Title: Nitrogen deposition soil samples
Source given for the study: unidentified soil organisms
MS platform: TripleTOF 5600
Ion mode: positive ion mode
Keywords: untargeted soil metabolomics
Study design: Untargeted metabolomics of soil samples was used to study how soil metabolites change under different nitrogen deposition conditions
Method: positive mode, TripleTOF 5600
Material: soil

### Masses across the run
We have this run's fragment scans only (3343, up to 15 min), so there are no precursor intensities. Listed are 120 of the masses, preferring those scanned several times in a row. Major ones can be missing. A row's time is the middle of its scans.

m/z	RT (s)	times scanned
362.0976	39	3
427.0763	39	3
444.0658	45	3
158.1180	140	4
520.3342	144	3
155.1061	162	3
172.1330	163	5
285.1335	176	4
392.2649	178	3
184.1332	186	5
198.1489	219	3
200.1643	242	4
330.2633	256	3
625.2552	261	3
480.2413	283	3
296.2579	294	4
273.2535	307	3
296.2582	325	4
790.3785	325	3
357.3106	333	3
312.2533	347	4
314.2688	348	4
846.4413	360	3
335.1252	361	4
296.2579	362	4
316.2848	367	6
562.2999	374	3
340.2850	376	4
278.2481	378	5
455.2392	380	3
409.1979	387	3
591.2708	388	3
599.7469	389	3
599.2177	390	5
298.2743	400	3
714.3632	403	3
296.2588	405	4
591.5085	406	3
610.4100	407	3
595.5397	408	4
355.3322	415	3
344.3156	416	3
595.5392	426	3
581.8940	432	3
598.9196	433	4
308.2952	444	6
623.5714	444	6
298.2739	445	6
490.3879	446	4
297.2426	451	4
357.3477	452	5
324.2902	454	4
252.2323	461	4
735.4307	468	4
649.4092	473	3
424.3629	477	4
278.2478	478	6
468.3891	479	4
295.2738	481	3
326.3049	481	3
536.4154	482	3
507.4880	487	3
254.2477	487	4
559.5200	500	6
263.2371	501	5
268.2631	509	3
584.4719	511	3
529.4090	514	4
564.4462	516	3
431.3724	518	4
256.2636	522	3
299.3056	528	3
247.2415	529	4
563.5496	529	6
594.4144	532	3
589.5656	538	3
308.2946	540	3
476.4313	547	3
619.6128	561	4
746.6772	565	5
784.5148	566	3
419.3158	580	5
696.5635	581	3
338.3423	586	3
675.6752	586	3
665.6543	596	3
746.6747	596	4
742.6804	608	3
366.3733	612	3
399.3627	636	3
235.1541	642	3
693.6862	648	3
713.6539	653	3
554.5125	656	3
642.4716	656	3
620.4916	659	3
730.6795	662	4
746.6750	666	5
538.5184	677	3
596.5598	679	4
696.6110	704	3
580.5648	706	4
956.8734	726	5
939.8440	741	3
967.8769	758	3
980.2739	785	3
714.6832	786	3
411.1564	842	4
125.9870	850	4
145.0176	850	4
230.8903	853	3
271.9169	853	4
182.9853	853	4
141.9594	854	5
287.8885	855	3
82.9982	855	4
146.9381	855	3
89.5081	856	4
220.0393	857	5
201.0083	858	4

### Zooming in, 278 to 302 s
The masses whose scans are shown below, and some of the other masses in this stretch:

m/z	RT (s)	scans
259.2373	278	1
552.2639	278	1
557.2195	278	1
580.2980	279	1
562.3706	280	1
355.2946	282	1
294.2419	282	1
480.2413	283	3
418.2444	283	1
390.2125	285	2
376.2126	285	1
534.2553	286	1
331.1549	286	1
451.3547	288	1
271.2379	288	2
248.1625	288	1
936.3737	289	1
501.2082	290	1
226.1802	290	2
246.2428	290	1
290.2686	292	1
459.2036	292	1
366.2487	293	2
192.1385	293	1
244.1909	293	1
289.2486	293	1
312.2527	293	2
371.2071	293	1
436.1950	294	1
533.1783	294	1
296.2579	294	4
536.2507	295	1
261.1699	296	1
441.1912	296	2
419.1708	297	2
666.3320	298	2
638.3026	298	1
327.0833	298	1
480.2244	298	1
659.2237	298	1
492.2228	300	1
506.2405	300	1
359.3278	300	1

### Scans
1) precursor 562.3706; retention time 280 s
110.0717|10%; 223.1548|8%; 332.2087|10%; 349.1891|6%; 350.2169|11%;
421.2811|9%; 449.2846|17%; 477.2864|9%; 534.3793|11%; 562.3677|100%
Ion formula probably C28H48N7O5+.
Peaks:
  m/z 110.0717 C5H8N3+
  m/z 332.2087 C17H26N5O2+
  m/z 421.2811 C22H37N4O4+ (C6H11N3O lost)
  m/z 449.2846 C22H37N6O4+ (C6H11NO lost)
  m/z 534.3793 C27H48N7O4+ (CO lost)
  m/z 562.3677 precursor
Ranked candidates for C28H47N7O5 [M+H]+:
  CCC(C)C1NC(=O)C(C(C)C)NC(=O)C(Cc2cnc[nH]2)NC(=O)C(C(C)C)NC(=O)C(CC(C)C)NC1=O (in silico): 0.10
  CCC(C)C1NC(=O)C(Cc2cnc[nH]2)NC(=O)C(CC(C)C)NC(=O)C(C)(C)NC(=O)C(CC(C)C)NC1=O (in silico): 0.03
  not listed: 0.87

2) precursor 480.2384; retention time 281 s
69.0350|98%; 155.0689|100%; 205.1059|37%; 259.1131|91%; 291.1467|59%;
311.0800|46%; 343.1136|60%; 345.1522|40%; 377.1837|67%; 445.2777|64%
No confident formula. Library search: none.

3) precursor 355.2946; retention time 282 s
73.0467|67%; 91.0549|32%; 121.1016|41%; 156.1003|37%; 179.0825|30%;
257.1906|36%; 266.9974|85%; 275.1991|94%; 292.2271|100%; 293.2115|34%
By mass alone: 121.1016 C9H13+, 91.0549 C7H7+. Commonly read as 91.0549 (benzyl or tropylium), though other structures fit. No confident formula. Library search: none.

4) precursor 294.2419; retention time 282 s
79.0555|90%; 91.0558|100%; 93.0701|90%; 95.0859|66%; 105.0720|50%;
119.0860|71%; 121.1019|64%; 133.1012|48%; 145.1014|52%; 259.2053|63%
Composition C18H32NO2+; not identified further.
Peaks:
  m/z 93.0701 C7H9+
  m/z 95.0859 C7H11+ (C11H21NO2 lost)
  m/z 119.0860 C9H11+ (C9H21NO2 lost)
  m/z 121.1019 C9H13+ (C9H19NO2 lost)
  m/z 133.1012 C10H13+ (C8H19NO2 lost)
  m/z 145.1014 C11H13+
  m/z 259.2053 C18H27O+ (H2O + NH3 lost)

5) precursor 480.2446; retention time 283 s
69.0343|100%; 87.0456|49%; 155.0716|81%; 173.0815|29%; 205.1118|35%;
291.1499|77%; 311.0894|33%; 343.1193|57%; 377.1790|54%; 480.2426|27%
Composition C21H38NO11+; not identified further. A better scan would help confirm this.

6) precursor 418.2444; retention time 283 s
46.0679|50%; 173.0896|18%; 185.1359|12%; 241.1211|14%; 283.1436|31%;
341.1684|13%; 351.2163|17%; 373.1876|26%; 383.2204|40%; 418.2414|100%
Losses from the precursor: C2H7N to 373.1876. No confident formula. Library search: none.

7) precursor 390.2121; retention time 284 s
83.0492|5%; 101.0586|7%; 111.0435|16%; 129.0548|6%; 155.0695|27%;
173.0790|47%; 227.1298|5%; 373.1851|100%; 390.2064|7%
Ion C18H32NO8+, likely [M+NH4]+ of C18H28O8; structure open.
Peaks:
  m/z 83.0492 C5H7O+
  m/z 111.0435 C6H7O2+
  m/z 129.0548 C6H9O3+
  m/z 155.0695 C8H11O3+
  m/z 373.1851 C18H29O8+ (NH3 lost)
Ranked candidates for C18H28O8 [M+NH4]+:
  O=C1CCCCC(=O)OCCOC(=O)CCCCC(=O)OCCCCO1 (in silico): 0.11
  not listed: 0.89

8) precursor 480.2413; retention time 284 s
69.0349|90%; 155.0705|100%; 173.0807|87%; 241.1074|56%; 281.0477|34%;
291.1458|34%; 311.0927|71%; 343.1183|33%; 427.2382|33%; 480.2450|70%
Ion formula probably C21H38NO11+. A better scan would help confirm this.

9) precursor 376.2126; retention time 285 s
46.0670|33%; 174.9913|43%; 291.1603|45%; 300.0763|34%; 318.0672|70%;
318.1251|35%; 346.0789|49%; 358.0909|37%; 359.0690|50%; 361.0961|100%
No confident formula. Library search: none.

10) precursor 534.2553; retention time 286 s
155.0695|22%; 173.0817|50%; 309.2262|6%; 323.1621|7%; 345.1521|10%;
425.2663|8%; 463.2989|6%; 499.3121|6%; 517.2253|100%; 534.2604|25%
Ion C24H40NO12+, likely [M+NH4]+ of C24H36O12; structure open.
Peaks:
  m/z 155.0695 C8H11O3+
  m/z 173.0817 C8H13O4+
  m/z 309.2262 C15H33O6+
  m/z 517.2253 C24H37O12+ (NH3 lost)
  m/z 534.2604 precursor
Ranked candidates for C24H36O12 [M+NH4]+:
  O=C1CCCCC(=O)OCCOC(=O)CCCCC(=O)OCCOC(=O)CCCCC(=O)OCCO1 (in silico): 0.22
  not listed: 0.78

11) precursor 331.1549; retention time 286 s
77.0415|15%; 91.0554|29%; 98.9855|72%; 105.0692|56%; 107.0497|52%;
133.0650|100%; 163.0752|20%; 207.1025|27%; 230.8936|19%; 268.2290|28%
Ion C19H23O5+, likely [M+H]+ of C19H22O5; structure open.
Peaks:
  m/z 91.0554 C7H7+
  m/z 105.0692 C8H9+
  m/z 107.0497 C7H7O+
  m/z 133.0650 C9H9O+ (C10H14O4 lost)
  m/z 163.0752 C10H11O2+ (C9H12O3 lost)
  m/z 207.1025 C12H15O3+ (C7H8O2 lost)

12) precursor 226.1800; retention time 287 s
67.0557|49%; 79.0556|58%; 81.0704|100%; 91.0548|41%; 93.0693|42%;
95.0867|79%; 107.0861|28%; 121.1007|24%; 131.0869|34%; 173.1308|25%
Composition C13H24NO2+; not identified further. A better scan would help confirm this.

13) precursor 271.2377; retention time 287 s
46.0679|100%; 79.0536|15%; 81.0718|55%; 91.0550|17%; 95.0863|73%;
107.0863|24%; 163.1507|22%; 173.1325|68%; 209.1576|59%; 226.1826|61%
By mass alone: 95.0863 C7H11+, 79.0536 C6H7+. No confident formula. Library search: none.

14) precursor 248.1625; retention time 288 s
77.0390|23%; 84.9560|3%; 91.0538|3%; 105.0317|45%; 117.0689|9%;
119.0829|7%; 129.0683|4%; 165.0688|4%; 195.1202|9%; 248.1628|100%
Composition C13H23NNaO2+; not identified further. Another ion of the same compound would help confirm this.
Peaks:
  m/z 77.0390 C6H5+
  m/z 91.0538 C7H7+
  m/z 105.0317 C5H6NaO+ (C8H17NO lost)
  m/z 117.0689 C9H9+
  m/z 248.1628 precursor

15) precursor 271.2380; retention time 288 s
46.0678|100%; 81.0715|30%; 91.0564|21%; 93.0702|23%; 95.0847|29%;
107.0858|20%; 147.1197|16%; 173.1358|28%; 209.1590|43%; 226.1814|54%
Losses from the precursor: C2H7N to 226.1814. By mass alone: 107.0858 C8H11+, 93.0702 C7H9+. No confident formula. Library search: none.

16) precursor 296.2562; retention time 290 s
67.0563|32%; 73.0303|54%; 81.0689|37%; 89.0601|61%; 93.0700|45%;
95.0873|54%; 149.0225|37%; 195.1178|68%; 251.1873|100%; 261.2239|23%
Ion formula probably C18H34NO2+. A better scan would help confirm this. Much of the strong signal is not assigned to this ion.

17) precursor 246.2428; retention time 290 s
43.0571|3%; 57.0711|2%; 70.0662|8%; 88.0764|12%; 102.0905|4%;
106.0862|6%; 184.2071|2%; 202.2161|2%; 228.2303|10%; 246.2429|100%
Composition C14H32NO2+; not identified further. A better scan would help confirm this.
Peaks:
  m/z 184.2071 C12H26N+ (C2H6O2 lost)
  m/z 202.2161 C12H28NO+ (C2H4O lost)
  m/z 246.2429 precursor

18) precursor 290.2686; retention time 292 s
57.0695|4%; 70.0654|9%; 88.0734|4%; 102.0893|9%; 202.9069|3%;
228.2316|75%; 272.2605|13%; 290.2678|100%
Tentatively 2-[decyl-[2-(2-hydroxyethoxy)ethyl]amino]ethanol, CCCCCCCCCCN(CCO)CCOCCO or a related isomer (C16H35NO3, [M+H]+). A better scan would help confirm this.
Peaks:
  m/z 57.0695 C4H9+
  m/z 70.0654 C4H8N+
  m/z 228.2316 C14H30NO+ (C2H6O2 lost)
  m/z 272.2605 C16H34NO2+ (H2O lost)
  m/z 290.2678 precursor

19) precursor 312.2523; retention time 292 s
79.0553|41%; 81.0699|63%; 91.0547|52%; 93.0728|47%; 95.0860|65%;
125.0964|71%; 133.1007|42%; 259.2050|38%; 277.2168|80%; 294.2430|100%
Elutes with scan 18, and the two masses fit one molecule, C16H35NO3, as [M+H]+ there and [M+Na]+ here. From this scan alone: Ion formula probably C18H34NO3+.
Peaks:
  m/z 79.0553 C6H7+
  m/z 81.0699 C6H9+
  m/z 91.0547 C7H7+
  m/z 95.0860 C7H11+
  m/z 125.0964 C8H13O+ (C10H21NO2 lost)
  m/z 133.1007 C10H13+
  m/z 259.2050 C18H27O+ (2 H2O + NH3 lost)
  m/z 277.2168 C18H29O2+ (H2O + NH3 lost)
  m/z 294.2430 C18H32NO2+ (H2O lost)

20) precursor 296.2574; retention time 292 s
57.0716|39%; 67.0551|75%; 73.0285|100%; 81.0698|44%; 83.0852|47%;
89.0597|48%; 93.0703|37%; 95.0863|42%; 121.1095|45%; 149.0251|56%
Ion formula probably C18H34NO2+. A better scan would help confirm this.

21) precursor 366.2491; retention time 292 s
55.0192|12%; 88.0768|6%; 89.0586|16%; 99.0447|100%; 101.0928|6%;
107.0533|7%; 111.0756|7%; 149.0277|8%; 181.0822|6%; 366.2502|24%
By mass alone: 99.0447 C5H7O2+, 88.0768 C4H10NO+. Formula candidates: C17H36NO7+, score 0.22. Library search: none.

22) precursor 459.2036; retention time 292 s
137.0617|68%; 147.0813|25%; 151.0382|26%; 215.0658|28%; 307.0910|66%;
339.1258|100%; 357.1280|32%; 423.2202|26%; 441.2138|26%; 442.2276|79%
Ion formula probably C25H31O8+. Another ion of the same compound would help confirm this.

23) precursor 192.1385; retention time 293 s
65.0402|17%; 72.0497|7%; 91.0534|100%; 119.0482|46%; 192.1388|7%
Composition C12H18NO+; not identified further.
Peaks:
  m/z 91.0534 C7H7+ (C5H11NO lost)
  m/z 119.0482 C8H7O+ (C4H11N lost)
  m/z 192.1388 precursor

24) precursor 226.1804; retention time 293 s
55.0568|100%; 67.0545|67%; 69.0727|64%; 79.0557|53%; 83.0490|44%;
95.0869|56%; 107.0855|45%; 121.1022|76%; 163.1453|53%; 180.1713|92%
Composition C13H24NO2+; not identified further. A better scan would help confirm this.

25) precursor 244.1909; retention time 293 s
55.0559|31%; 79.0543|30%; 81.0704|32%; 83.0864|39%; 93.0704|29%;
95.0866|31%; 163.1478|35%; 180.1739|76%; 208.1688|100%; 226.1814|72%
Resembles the [M+H]+ spectrum of Brassylic acid (O=C(O)CCCCCCCCCCCC(=O)O, m/z 245.1747); the precursor differs by +HN -O. Formula C13H25NO3, [M+H]+. Most simply O replaced by NH (such as acid to amide), position undetermined. The link is tentative.
Peaks:
  m/z 79.0543 C6H7+
  m/z 81.0704 C6H9+ (C7H17NO3 lost)
  m/z 83.0864 C6H11+ (C7H15NO3 lost)
  m/z 93.0704 C7H9+
  m/z 95.0866 C7H11+ (C6H15NO3 lost)
  m/z 163.1478 C12H19+
  m/z 180.1739 C12H22N+ (CH2O2 + H2O lost)
  m/z 208.1688 C13H22NO+ (2 H2O lost)
  m/z 226.1814 C13H24NO2+ (H2O lost)

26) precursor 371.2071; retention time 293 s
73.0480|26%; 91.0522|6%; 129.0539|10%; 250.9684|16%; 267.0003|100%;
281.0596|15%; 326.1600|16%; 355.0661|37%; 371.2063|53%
Reads as siloxane background ion.

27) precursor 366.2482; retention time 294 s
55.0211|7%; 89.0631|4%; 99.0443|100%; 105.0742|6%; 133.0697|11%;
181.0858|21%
[M+NH4]+ of C17H32O7; best candidate, uncertain: C=CC(=O)OCCOCCOCCOCCOCCOCCCC.
Peaks:
  m/z 99.0443 C5H7O2+
  m/z 181.0858 C10H13O3+
Ranked candidates for C17H32O7 [M+NH4]+:
  C=CC(=O)OCCOCCOCCOCCOCCOCCCC: 0.62
  not listed: 0.38

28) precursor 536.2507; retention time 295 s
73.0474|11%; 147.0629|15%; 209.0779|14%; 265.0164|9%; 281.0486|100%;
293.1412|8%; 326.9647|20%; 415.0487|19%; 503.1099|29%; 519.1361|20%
Reads as siloxane background ion.

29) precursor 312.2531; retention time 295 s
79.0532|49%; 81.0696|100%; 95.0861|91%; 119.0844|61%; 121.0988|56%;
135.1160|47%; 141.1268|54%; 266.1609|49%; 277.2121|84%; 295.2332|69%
Appears at about the same time as scan 18, and together they fit one molecule, C16H35NO3, as [M+H]+ there and [M+Na]+ here. From this scan alone: Composition C18H34NO3+; not identified further. Much of the strong signal is not assigned to this ion.

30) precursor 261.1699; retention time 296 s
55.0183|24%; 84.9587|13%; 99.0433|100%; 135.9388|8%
Ion C13H25O5+, likely [M+H]+ of C13H24O5; structure open. Likely class: Carboxylic acids and derivatives.
Peaks:
  m/z 55.0183 C3H3O+
  m/z 99.0433 C5H7O2+ (C8H18O3 lost)
Ranked candidates for C13H24O5 [M+H]+:
  2-[2-(2-butoxyethoxy)ethoxy]ethyl prop-2-enoate, C=CC(=O)OCCOCCOCCOCCCC: 0.46
  not listed: 0.54

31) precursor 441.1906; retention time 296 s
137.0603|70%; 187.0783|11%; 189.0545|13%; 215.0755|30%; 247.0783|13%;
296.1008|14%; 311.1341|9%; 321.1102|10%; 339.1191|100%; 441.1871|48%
Ion formula probably C25H29O7+. A better scan would help confirm this. Much of the strong signal is not assigned to this ion.

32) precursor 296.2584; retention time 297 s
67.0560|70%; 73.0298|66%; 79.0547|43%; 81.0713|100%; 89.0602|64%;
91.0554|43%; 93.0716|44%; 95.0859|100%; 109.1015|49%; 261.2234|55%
Composition C18H34NO2+; not identified further. A better scan would help confirm this.

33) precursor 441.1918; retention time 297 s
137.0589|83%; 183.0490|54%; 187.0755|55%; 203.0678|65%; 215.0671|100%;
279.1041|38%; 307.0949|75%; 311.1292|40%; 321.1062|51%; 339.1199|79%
Ion C25H29O7+, likely [M+H]+ of C25H28O7; structure open.

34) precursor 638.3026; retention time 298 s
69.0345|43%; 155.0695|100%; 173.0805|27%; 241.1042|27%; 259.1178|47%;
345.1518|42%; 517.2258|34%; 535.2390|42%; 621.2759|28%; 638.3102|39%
Composition C28H48NO15+; not identified further. Likely class: Carboxylic acids and derivatives. A better scan would help confirm this.
Peaks:
  m/z 69.0345 C4H5O+
  m/z 155.0695 C8H11O3+
  m/z 173.0805 C8H13O4+
  m/z 259.1178 C12H19O6+
  m/z 345.1518 C26H19N+•
  m/z 517.2258 C24H37O12+ (C4H11NO3 lost)
  m/z 535.2390 C24H39O13+ (C4H9NO2 lost)
  m/z 621.2759 C28H45O15+ (NH3 lost)

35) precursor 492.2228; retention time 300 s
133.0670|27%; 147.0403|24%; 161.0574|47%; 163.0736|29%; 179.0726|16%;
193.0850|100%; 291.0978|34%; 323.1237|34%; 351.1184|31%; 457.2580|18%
Ion formula probably C25H34NO9+. Another ion of the same compound would help confirm this. Much of the strong signal is not assigned to this ion.

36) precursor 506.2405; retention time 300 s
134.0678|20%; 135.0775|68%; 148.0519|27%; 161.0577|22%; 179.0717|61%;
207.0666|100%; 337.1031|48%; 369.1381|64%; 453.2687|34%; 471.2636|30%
No confident formula. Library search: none.

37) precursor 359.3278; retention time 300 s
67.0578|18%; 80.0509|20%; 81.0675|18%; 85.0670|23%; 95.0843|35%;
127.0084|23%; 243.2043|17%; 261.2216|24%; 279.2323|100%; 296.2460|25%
No confident formula. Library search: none.

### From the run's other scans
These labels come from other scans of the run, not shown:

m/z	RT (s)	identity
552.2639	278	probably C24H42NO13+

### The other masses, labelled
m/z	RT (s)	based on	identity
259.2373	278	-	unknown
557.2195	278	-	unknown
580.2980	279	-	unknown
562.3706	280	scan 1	tentatively C28H48N7O5+
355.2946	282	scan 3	unknown
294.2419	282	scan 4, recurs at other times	C18H32NO2+ (perhaps background, or a peak's tail)
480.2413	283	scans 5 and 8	probably C21H38NO11+
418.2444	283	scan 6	unknown
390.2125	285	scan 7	probably C18H28O8 [M+NH4]+
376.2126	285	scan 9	unknown
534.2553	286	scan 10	probably C24H36O12 [M+NH4]+
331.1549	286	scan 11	probably C19H22O5 [M+H]+
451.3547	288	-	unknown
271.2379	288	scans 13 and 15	unknown
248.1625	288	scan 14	probably C13H23NNaO2+
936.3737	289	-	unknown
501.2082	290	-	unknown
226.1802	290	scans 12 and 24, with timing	probably [M+H-H2O]+ of the molecule that gives 244.1909 (C13H25NO3)
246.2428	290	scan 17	probably C14H32NO2+
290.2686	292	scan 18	tentatively 2-[decyl-[2-(2-hydroxyethoxy)ethyl]amino]ethanol or an isomer, C16H35NO3 [M+H]+, usually a lab contaminant
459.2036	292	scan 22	tentatively C25H31O8+
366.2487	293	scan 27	tentatively C=CC(=O)OCCOCCOCCOCCOCCOCCCC, C17H32O7 [M+NH4]+, usually a lab contaminant
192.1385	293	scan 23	C12H18NO+
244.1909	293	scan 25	probably C13H25NO3 [M+H]+
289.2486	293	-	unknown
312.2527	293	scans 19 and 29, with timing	tentatively C18H34NO3+, though it may just be [M+Na]+ of the molecule that gives 290.2686 (C16H35NO3), usually a lab contaminant
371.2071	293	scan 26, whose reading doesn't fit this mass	unknown
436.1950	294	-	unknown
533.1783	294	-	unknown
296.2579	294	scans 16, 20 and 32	tentatively C18H34NO2+ (the spectrum may be mixed)
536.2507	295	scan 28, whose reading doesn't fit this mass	unknown
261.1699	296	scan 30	probably C13H24O5 [M+H]+
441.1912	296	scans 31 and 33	probably C25H28O7 [M+H]+
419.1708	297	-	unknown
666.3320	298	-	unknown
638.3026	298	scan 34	probably C28H48NO15+
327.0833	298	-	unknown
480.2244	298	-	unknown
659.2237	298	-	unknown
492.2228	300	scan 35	tentatively C25H34NO9+ (the spectrum may be mixed)
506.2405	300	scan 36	unknown
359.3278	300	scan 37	unknown

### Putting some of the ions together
- At 293 s, 2 masses probably come from one molecule, C13H25NO3: 244.1909 [M+H]+ and 226.1802 [M+H-H2O]+.